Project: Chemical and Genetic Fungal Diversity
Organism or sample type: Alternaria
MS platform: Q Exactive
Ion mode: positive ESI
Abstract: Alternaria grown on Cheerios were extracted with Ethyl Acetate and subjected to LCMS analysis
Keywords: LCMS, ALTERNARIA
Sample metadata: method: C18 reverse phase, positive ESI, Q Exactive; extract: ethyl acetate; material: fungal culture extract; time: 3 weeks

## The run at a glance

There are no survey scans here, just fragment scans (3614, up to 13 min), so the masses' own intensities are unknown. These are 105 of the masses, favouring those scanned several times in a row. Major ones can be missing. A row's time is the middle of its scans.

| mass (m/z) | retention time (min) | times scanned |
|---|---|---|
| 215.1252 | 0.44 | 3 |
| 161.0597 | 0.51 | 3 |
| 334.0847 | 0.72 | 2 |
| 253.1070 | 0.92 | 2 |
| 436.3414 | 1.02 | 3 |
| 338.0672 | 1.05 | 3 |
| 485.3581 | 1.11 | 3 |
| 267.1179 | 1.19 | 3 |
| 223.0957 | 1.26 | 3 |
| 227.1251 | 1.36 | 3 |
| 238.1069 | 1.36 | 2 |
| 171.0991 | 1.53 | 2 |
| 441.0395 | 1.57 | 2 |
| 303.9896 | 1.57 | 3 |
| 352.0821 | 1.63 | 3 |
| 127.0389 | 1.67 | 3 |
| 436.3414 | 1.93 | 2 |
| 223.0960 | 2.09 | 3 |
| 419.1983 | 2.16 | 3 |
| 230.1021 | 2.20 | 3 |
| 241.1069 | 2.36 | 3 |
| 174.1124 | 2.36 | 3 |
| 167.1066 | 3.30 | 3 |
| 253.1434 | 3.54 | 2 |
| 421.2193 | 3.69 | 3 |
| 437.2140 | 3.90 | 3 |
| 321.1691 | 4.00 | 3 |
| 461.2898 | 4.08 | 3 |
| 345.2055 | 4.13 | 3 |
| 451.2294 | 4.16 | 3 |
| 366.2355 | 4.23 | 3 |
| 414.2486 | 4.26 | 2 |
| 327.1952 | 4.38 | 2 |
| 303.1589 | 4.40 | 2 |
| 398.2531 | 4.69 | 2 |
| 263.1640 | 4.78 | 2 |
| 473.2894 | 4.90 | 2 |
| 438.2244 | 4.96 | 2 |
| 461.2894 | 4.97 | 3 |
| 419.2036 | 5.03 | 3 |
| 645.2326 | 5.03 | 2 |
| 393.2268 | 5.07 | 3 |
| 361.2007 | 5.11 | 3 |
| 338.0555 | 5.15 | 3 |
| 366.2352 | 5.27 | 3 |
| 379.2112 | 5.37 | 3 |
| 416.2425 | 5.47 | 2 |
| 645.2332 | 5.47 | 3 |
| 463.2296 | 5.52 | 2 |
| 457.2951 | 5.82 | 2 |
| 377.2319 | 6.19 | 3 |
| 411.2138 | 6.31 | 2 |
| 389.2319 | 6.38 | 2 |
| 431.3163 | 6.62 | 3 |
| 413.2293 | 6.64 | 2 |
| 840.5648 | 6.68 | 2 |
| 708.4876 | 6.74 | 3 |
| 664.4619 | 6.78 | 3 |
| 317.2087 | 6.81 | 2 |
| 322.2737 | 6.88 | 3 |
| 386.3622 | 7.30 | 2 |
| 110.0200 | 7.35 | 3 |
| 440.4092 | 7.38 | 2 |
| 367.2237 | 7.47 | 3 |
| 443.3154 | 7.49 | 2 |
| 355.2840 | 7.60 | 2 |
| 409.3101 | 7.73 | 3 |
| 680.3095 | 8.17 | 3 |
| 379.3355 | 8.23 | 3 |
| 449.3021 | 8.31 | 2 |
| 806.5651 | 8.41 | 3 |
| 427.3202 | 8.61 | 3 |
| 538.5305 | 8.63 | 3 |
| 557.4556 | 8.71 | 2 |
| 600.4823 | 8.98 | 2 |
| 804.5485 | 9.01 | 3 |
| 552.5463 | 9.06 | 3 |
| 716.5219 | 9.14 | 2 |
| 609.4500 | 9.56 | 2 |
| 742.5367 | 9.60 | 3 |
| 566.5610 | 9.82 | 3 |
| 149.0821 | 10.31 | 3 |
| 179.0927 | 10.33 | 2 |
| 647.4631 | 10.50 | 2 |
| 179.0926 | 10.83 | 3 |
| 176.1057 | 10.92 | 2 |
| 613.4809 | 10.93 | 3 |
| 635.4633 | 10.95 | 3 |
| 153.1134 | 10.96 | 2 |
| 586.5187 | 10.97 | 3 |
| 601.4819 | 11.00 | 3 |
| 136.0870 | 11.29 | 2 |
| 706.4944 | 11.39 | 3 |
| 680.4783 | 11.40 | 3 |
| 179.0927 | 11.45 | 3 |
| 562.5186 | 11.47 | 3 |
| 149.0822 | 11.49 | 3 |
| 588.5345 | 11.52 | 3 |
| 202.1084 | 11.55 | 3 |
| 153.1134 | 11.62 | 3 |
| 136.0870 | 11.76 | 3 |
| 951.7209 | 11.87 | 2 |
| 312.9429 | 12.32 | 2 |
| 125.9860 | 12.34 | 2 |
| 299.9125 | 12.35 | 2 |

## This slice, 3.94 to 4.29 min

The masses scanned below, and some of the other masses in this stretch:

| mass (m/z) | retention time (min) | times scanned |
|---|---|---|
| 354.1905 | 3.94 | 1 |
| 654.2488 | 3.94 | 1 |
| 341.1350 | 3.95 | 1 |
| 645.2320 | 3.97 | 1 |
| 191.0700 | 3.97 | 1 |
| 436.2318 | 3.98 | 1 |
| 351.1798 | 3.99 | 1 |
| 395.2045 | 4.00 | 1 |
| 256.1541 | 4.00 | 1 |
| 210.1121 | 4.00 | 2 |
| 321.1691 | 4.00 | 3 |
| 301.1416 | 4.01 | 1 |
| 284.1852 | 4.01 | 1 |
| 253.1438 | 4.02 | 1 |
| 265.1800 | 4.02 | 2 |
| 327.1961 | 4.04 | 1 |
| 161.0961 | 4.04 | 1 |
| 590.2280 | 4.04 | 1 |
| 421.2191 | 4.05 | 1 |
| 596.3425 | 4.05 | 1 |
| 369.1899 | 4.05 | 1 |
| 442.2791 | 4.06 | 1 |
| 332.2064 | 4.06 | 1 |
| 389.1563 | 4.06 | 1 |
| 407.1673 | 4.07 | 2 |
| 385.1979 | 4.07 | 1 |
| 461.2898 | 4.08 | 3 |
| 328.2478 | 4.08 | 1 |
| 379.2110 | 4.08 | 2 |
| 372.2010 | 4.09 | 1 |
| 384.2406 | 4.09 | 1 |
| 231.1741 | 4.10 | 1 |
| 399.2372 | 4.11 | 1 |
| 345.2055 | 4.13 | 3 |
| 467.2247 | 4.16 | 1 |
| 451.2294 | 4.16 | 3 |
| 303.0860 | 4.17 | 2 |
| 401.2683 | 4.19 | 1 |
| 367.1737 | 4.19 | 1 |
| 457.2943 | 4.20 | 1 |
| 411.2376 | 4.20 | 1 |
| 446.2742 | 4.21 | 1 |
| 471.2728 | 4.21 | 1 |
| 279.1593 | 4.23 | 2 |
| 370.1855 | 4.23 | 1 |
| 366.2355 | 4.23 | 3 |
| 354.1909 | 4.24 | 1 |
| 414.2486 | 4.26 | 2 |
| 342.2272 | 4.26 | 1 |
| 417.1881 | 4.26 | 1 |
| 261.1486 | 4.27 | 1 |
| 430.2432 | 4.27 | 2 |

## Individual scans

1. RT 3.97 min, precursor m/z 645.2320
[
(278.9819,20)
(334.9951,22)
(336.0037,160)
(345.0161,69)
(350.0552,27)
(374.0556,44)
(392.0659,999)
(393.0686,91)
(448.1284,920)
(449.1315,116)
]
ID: Best ion formula, uncertain: C33H39O13+. What was isolated is the M+2 isotope of that ion.

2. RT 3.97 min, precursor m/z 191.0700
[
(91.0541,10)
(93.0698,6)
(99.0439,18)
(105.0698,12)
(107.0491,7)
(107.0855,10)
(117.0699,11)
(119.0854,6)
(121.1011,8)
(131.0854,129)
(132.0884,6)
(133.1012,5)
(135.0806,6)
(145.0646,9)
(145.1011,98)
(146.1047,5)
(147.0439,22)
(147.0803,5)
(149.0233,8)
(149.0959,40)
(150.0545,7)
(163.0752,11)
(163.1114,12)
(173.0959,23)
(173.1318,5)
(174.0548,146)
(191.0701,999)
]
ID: Best ion formula, uncertain: C11H11O3+. A better scan would help confirm this.

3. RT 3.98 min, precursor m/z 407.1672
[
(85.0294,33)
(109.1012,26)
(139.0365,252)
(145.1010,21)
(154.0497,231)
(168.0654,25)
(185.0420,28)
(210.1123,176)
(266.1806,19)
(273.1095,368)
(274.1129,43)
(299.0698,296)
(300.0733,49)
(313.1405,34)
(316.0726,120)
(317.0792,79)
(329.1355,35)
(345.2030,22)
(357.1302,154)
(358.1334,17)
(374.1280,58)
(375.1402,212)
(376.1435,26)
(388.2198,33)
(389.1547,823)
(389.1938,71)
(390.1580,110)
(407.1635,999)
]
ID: Precursor loses CH4O to 375.1402. Small ions: 154.0497 C7H8NO3+.

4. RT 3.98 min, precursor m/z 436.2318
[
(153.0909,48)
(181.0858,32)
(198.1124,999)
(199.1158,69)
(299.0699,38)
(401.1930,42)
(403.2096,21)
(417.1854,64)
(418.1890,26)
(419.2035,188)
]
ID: Ranked ion formulas (unconfirmed): C18H39KNO8+ 0.68. If C18H39KNO8+: peaks explained: 419.2035 C18H36KO8+, 401.1930 C18H34KO7+, 198.1124 C10H16NO3+, 153.0909 C9H13O2+.

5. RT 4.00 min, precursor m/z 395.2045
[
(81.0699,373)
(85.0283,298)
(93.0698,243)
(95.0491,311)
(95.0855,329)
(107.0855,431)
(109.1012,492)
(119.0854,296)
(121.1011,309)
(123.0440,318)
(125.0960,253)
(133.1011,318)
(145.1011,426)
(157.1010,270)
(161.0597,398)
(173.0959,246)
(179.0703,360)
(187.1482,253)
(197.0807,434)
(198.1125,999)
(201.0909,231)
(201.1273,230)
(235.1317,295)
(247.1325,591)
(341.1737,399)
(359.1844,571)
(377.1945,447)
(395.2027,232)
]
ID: Precursor loses H2O to 377.1945, 2 H2O to 359.1844, 3 H2O to 341.1737. Small ions: 157.1010 C12H13+, 145.1011 C11H13+, 133.1011 C10H13+, 125.0960 C8H13O+, 123.0440 C7H7O2+, 119.0854 C9H11+, 109.1012 C8H13+, 107.0855 C8H11+, 95.0855 C7H11+, 95.0491 C6H7O+, 93.0698 C7H9+, 85.0283 C4H5O2+, 81.0699 C6H9+.

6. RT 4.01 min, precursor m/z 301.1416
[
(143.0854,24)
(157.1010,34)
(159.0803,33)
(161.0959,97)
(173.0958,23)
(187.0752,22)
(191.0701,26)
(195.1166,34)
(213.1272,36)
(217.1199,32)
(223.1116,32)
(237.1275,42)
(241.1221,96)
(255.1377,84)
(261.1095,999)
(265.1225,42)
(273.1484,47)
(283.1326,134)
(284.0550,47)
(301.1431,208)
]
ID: Ion C16H22NaO4+, likely [M+Na]+ of C16H22O4; structure open. This ion alone may not settle the call.
Peak assignments: 301.1431 = precursor; 261.1095 = C13H18NaO4+ (loss of C3H4); 241.1221 = C16H17O2+; 161.0959 = C11H13O+ (loss of C5H9NaO3)

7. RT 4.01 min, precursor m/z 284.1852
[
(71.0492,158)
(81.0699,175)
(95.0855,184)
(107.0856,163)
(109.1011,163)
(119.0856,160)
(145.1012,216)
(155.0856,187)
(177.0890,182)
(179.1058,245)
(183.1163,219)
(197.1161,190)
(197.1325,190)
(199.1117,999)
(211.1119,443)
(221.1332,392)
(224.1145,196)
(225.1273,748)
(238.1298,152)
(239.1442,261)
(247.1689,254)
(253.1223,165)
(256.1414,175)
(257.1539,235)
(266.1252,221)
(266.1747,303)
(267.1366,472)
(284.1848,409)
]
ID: Composition C15H26NO4+; not identified further.

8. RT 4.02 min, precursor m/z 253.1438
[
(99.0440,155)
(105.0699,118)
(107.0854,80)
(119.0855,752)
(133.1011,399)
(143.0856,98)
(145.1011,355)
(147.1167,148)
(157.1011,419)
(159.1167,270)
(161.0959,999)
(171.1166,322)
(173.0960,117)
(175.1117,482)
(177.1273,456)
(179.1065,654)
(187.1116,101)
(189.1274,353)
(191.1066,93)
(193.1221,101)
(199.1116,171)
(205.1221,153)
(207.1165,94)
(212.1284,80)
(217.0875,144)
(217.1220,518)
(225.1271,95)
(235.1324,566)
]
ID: Ion C14H21O4+, likely [M+H]+ of C14H20O4; structure open.
Peak assignments: 235.1324 = C14H19O3+ (loss of H2O); 217.1220 = C14H17O2+ (loss of 2 H2O); 205.1221 = C13H17O2+ (loss of CH4O2); 199.1116 = C14H15O+ (loss of 3 H2O); 193.1221 = C12H17O2+ (loss of C2H4O2); 191.1066 = C12H15O2+ (loss of C2H6O2); 189.1274 = C13H17O+ (loss of CH2O2 + H2O); 187.1116 = C13H15O+; 179.1065 = C11H15O2+ (loss of C3H6O2); 177.1273 = C12H17O+ (loss of C2H4O3); 175.1117 = C12H15O+ (loss of C2H6O3); 173.0960 = C12H13O+; 171.1166 = C13H15+; 161.0959 = C11H13O+ (loss of C3H8O3); 159.1167 = C12H15+ (loss of C2H6O4); 157.1011 = C12H13+; 147.1167 = C11H15+ (loss of C3H6O4); 145.1011 = C11H13+ (loss of C3H8O4); 143.0856 = C11H11+; 133.1011 = C10H13+ (loss of C4H8O4); 119.0855 = C9H11+ (loss of C5H10O4); 107.0854 = C8H11+ (loss of C6H10O4); 105.0699 = C8H9+ (loss of C6H12O4); 99.0440 = C5H7O2+ (loss of C9H14O2)

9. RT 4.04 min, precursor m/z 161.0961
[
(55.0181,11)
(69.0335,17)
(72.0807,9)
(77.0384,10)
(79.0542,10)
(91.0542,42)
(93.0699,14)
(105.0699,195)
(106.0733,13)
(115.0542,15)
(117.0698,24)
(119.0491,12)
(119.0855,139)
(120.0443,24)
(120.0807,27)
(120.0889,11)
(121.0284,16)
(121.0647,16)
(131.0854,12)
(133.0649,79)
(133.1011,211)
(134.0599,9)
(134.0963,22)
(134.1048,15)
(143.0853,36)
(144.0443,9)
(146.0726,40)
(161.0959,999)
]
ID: Precursor loses H2O to 143.0853, CO to 133.1011, C2H4 to 133.0649, C2H2O to 119.0855. Ranked ion formulas (unconfirmed): C11H13O+ 0.91. If C11H13O+: fragments: 143.0853 C11H11+, 133.1011 C10H13+, 133.0649 C9H9O+, 131.0854 C10H11+, 121.0647 C8H9O+, 119.0855 C9H11+, 119.0491 C8H7O+, 117.0698 C9H9+, 115.0542 C9H7+, 105.0699 C8H9+, 93.0699 C7H9+, 91.0542 C7H7+, 79.0542 C6H7+, 77.0384 C6H5+, 69.0335 C4H5O+, 55.0181 C3H3O+.

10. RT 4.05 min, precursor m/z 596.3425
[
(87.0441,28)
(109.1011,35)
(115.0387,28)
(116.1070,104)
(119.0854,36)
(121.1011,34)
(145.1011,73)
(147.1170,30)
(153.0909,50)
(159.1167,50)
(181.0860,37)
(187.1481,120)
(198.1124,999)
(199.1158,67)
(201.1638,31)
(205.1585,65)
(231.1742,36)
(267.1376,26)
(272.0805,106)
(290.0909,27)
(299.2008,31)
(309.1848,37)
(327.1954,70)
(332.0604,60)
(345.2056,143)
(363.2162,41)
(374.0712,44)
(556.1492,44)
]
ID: Ranked ion formulas (unconfirmed): C31H50NO10+ 0.62. If C31H50NO10+: fragment formulas: 363.2162 C21H31O5+, 345.2056 C21H29O4+, 332.0604 C12H14NO10+, 327.1954 C21H27O3+, 205.1585 C14H21O+, 198.1124 C10H16NO3+, 187.1481 C14H19+, 159.1167 C12H15+, 153.0909 C9H13O2+, 145.1011 C11H13+.

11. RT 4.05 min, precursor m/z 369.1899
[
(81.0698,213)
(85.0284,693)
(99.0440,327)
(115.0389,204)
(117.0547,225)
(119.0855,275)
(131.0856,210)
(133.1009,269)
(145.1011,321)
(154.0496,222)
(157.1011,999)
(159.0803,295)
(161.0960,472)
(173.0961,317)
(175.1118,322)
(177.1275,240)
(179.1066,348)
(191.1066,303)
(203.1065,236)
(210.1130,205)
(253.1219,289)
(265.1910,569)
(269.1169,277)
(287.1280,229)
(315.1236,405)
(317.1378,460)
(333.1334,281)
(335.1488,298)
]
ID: Small ions: 157.1011 C12H13+, 154.0496 C7H8NO3+, 145.1011 C11H13+, 133.1009 C10H13+, 131.0856 C10H11+, 119.0855 C9H11+, 117.0547 C5H9O3+, 115.0389 C5H7O3+, 99.0440 C5H7O2+, 85.0284 C4H5O2+, 81.0698 C6H9+.

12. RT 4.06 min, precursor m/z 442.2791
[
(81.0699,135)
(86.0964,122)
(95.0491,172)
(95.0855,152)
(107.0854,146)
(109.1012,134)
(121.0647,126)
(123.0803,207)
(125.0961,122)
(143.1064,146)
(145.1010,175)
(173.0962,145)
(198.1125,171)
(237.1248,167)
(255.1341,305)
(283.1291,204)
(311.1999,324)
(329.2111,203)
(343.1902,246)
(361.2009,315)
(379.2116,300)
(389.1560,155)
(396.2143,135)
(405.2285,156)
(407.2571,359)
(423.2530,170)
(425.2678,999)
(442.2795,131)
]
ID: Best ion formula, uncertain: C23H40NO7+. A better scan would help confirm this.
Peak assignments: 442.2795 = precursor; 396.2143 = C21H32O7+•; 379.2116 = C21H31O6+; 361.2009 = C21H29O5+; 343.1902 = C21H27O4+; 329.2111 = C21H29O3+; 311.1999 = C21H27O2+; 198.1125 = C10H16NO3+; 173.0962 = C12H13O+; 145.1010 = C11H13+; 143.1064 = C8H15O2+; 125.0961 = C8H13O+; 123.0803 = C8H11O+; 121.0647 = C8H9O+; 109.1012 = C8H13+; 107.0854 = C8H11+; 95.0855 = C7H11+; 95.0491 = C6H7O+; 86.0964 = C5H12N+; 81.0699 = C6H9+

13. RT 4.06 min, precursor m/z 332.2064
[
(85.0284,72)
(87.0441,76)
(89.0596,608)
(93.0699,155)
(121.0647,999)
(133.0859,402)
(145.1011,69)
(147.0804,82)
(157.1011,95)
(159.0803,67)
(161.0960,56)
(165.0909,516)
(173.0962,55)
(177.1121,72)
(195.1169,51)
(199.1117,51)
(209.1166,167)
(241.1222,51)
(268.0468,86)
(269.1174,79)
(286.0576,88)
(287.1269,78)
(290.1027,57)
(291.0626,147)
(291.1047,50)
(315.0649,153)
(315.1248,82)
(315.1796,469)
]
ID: [M+NH4]+ of C16H26O6, probably 2-[2-[2-[2-(2-phenoxyethoxy)ethoxy]ethoxy]ethoxy]ethanol, OCCOCCOCCOCCOCCOc1ccccc1. Class: Phenol ethers.
Candidates for C16H26O6 [M+NH4]+, with the chance of each: 72% 2-[2-[2-[2-(2-phenoxyethoxy)ethoxy]ethoxy]ethoxy]ethanol, OCCOCCOCCOCCOCCOc1ccccc1; 28% not listed
Peak assignments: 315.1796 = C16H27O6+ (loss of NH3); 199.1117 = C14H15O+; 177.1121 = C8H17O4+ (*CCOCCOCCOCCO); 173.0962 = C12H13O+; 165.0909 = C10H13O2+ (*CCOCCOc1ccccc1); 161.0960 = C11H13O+; 159.0803 = C11H11O+; 157.1011 = C12H13+; 147.0804 = C10H11O+; 145.1011 = C11H13+; 133.0859 = C6H13O3+ (*CCOCCOCCO); 121.0647 = C8H9O+ (*CCOc1ccccc1); 93.0699 = C7H9+; 89.0596 = C4H9O2+ (*CCOCCO); 87.0441 = C4H7O2+; 85.0284 = C4H5O2+

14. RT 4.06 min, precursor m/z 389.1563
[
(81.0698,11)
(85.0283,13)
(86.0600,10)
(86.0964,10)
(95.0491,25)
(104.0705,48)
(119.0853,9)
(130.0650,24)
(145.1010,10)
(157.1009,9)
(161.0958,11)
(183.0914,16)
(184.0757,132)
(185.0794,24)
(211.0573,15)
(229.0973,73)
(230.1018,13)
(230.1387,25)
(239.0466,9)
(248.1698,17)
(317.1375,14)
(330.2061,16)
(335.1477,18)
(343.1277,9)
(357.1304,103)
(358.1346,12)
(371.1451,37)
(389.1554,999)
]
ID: Precursor loses H2O to 371.1451, CH4O to 357.1304. Small ions: 157.1009 C12H13+, 145.1010 C11H13+, 130.0650 C9H8N+, 119.0853 C9H11+, 104.0705 C4H10NO2+, 95.0491 C6H7O+, 86.0964 C5H12N+, 86.0600 C4H8NO+, 85.0283 C4H5O2+, 81.0698 C6H9+.

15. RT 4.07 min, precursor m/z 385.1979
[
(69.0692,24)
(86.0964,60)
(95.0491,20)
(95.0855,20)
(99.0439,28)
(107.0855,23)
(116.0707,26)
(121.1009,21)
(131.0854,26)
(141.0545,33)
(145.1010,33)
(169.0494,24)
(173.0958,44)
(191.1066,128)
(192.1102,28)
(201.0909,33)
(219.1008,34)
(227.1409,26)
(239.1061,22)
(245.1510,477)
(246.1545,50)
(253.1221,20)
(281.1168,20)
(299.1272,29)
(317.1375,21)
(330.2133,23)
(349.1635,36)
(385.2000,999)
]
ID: Small ions: 145.1010 C11H13+, 141.0545 C7H9O3+, 131.0854 C10H11+, 116.0707 C5H10NO2+, 99.0439 C5H7O2+, 86.0964 C5H12N+.

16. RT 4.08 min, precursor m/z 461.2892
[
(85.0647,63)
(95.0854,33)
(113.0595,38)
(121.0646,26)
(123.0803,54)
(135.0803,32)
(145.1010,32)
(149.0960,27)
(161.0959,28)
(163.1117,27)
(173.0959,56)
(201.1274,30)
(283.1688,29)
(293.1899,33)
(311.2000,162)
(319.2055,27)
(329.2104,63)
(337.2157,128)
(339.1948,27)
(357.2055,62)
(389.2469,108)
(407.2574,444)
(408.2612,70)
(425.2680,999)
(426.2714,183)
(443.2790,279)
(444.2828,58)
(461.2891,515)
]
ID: Ion C27H41O6+, likely [M+H]+ of C27H40O6; structure open. Class: Steroids and steroid derivatives.
Peak assignments: 461.2891 = precursor; 443.2790 = C27H39O5+ (loss of H2O); 425.2680 = C27H37O4+ (loss of 2 H2O); 407.2574 = C27H35O3+ (loss of 3 H2O); 389.2469 = C27H33O2+; 357.2055 = C22H29O4+ (loss of C5H12O2); 329.2104 = C21H29O3+ (loss of C6H12O3); 311.2000 = C21H27O2+ (loss of C6H14O4); 173.0959 = C12H13O+; 123.0803 = C8H11O+; 85.0647 = C5H9O+

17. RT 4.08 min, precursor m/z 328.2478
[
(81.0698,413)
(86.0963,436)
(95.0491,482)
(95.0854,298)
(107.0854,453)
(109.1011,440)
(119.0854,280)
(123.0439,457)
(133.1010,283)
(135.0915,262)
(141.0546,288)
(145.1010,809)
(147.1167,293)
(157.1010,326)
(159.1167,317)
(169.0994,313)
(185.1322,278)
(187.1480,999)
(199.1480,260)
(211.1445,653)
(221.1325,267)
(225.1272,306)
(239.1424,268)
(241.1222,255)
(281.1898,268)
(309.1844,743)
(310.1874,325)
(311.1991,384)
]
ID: Best ion formula, uncertain: C18H34NO4+.
Peak assignments: 199.1480 = C15H19+; 159.1167 = C12H15+; 157.1010 = C12H13+; 147.1167 = C11H15+; 145.1010 = C11H13+; 141.0546 = C7H9O3+ (loss of C11H25NO); 133.1010 = C10H13+; 123.0439 = C7H7O2+; 119.0854 = C9H11+; 109.1011 = C8H13+; 107.0854 = C8H11+; 95.0854 = C7H11+; 95.0491 = C6H7O+; 81.0698 = C6H9+

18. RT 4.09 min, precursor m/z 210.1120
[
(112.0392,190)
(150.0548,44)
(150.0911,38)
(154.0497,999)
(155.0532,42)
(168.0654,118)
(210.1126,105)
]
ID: Ion C11H16NO3+, likely [M+H]+ of C11H15NO3; structure open.
Peak assignments: 210.1126 = precursor; 168.0654 = C8H10NO3+ (loss of C3H6); 154.0497 = C7H8NO3+ (loss of C4H8); 150.0548 = C8H8NO2+ (loss of C3H8O); 112.0392 = C5H6NO2+ (loss of C6H10O)

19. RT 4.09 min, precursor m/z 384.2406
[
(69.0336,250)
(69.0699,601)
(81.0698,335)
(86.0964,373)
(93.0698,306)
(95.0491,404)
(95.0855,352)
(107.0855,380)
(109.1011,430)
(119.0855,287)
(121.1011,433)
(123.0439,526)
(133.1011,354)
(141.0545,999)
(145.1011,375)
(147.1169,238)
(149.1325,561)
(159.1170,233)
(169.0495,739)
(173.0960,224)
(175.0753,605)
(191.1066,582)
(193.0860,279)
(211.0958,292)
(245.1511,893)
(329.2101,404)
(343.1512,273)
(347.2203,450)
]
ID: Small ions: 169.0495 C8H9O4+, 159.1170 C12H15+, 149.1325 C11H17+, 147.1169 C11H15+, 145.1011 C11H13+, 141.0545 C7H9O3+, 133.1011 C10H13+, 123.0439 C7H7O2+, 119.0855 C9H11+, 109.1011 C8H13+, 107.0855 C8H11+, 95.0855 C7H11+, 95.0491 C6H7O+, 93.0698 C7H9+, 86.0964 C5H12N+, 81.0698 C6H9+, 69.0699 C5H9+, 69.0336 C4H5O+.

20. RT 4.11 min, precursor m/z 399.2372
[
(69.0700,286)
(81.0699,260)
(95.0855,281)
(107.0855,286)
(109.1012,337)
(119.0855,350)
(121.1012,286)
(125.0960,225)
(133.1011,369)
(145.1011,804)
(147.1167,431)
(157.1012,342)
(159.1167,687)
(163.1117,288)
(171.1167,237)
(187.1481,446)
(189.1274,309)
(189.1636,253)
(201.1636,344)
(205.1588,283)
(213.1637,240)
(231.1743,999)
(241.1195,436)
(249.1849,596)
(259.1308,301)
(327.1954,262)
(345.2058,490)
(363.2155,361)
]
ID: Precursor loses 2 H2O to 363.2155, 3 H2O to 345.2058. Small ions: 171.1167 C13H15+, 163.1117 C11H15O+, 159.1167 C12H15+, 157.1012 C12H13+, 147.1167 C11H15+, 145.1011 C11H13+, 133.1011 C10H13+, 125.0960 C8H13O+, 119.0855 C9H11+, 109.1012 C8H13+, 107.0855 C8H11+, 95.0855 C7H11+, 81.0699 C6H9+, 69.0700 C5H9+.

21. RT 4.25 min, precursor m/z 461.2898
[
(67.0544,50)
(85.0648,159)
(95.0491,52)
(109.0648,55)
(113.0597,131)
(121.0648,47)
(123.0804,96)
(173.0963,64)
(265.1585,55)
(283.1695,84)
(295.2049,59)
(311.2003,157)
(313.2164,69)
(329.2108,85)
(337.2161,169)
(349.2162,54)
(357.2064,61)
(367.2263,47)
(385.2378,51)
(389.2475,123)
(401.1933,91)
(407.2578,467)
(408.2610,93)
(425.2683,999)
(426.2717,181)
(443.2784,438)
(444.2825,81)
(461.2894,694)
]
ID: Composition C27H41O6+; not identified further. Class: Steroids and steroid derivatives.
Peak assignments: 461.2894 = precursor; 443.2784 = C27H39O5+ (loss of H2O); 425.2683 = C27H37O4+ (loss of 2 H2O); 407.2578 = C27H35O3+ (loss of 3 H2O); 389.2475 = C27H33O2+; 385.2378 = C24H33O4+ (loss of C3H8O2); 367.2263 = C24H31O3+; 357.2064 = C22H29O4+ (loss of C5H12O2); 349.2162 = C24H29O2+; 329.2108 = C21H29O3+ (loss of C6H12O3); 313.2164 = C21H29O2+ (loss of C6H12O4); 311.2003 = C21H27O2+ (loss of C6H14O4); 295.2049 = C21H27O+ (loss of C6H14O5); 283.1695 = C19H23O2+ (loss of C8H18O4); 173.0963 = C12H13O+; 123.0804 = C8H11O+; 121.0648 = C8H9O+; 113.0597 = C6H9O2+; 109.0648 = C7H9O+; 95.0491 = C6H7O+; 85.0648 = C5H9O+; 67.0544 = C5H7+

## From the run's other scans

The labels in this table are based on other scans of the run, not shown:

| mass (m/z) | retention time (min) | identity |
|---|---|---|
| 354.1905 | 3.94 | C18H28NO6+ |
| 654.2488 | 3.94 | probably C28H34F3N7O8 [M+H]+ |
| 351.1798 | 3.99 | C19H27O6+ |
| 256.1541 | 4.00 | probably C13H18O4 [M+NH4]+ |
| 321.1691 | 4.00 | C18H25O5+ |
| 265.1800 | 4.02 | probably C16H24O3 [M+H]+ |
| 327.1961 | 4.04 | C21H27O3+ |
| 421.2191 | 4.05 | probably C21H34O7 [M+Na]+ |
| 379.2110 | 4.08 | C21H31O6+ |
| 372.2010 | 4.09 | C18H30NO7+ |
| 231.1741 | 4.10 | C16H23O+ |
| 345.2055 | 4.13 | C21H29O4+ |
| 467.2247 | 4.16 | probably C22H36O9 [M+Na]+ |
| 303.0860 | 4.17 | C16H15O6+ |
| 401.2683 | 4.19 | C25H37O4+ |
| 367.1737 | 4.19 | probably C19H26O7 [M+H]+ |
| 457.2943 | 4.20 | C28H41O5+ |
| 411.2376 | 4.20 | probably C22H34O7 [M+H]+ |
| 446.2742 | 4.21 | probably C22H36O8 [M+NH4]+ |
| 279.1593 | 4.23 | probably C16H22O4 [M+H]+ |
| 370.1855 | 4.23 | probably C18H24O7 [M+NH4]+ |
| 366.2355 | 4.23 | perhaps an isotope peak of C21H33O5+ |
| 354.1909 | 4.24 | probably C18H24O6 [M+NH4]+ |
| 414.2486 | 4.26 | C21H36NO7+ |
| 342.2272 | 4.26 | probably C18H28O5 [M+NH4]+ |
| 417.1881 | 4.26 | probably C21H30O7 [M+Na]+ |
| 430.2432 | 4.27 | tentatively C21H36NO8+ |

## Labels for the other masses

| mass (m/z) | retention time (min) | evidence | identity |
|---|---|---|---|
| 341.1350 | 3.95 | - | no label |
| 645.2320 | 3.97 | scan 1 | perhaps an isotope peak of C33H39O13+ |
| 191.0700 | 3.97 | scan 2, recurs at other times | tentatively C11H11O3+ (perhaps background, or a peak's tail) |
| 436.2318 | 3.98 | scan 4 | no label |
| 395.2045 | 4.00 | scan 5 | no label |
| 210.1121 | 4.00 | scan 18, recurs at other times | probably C11H15NO3 [M+H]+ (perhaps background, or a peak's tail) |
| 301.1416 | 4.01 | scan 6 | probably C16H22O4 [M+Na]+ |
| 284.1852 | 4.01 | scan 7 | probably C15H26NO4+ |
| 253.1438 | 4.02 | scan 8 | probably C14H20O4 [M+H]+ |
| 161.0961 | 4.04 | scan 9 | no label |
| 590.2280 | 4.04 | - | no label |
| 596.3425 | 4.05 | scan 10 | no label |
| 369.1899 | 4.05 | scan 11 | no label |
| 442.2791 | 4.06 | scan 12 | tentatively C23H40NO7+ |
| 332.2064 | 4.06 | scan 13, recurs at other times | likely 2-[2-[2-[2-(2-phenoxyethoxy)ethoxy]ethoxy]ethoxy]ethanol, C16H26O6 [M+NH4]+, usually a lab contaminant (perhaps background, or a peak's tail) |
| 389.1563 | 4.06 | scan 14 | no label |
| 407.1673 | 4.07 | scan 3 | no label |
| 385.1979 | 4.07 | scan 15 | no label |
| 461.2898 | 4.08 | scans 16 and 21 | probably C27H40O6 [M+H]+ |
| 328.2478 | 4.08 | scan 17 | tentatively C18H34NO4+ |
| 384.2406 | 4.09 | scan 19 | no label |
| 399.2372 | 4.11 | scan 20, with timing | probably [M+H]+ of the molecule that gives 421.2191 (C21H34O7) |
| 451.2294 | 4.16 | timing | probably [M+Na]+ of the molecule that gives 446.2742 (C22H36O8) |
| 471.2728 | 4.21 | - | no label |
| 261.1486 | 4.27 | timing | probably [M+H-H2O]+ of the molecule that gives 279.1593 (C16H22O4) |

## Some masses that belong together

- At 4.05 min, 2 masses probably come from one molecule, C21H34O7: 421.2191 [M+Na]+ and 399.2372 [M+H]+.
- At 4.21 min, 2 masses probably come from one molecule, C22H36O8: 446.2742 [M+NH4]+ and 451.2294 [M+Na]+.
- At 4.23 min, 2 masses probably come from one molecule, C16H22O4: 279.1593 [M+H]+ and 261.1486 [M+H-H2O]+.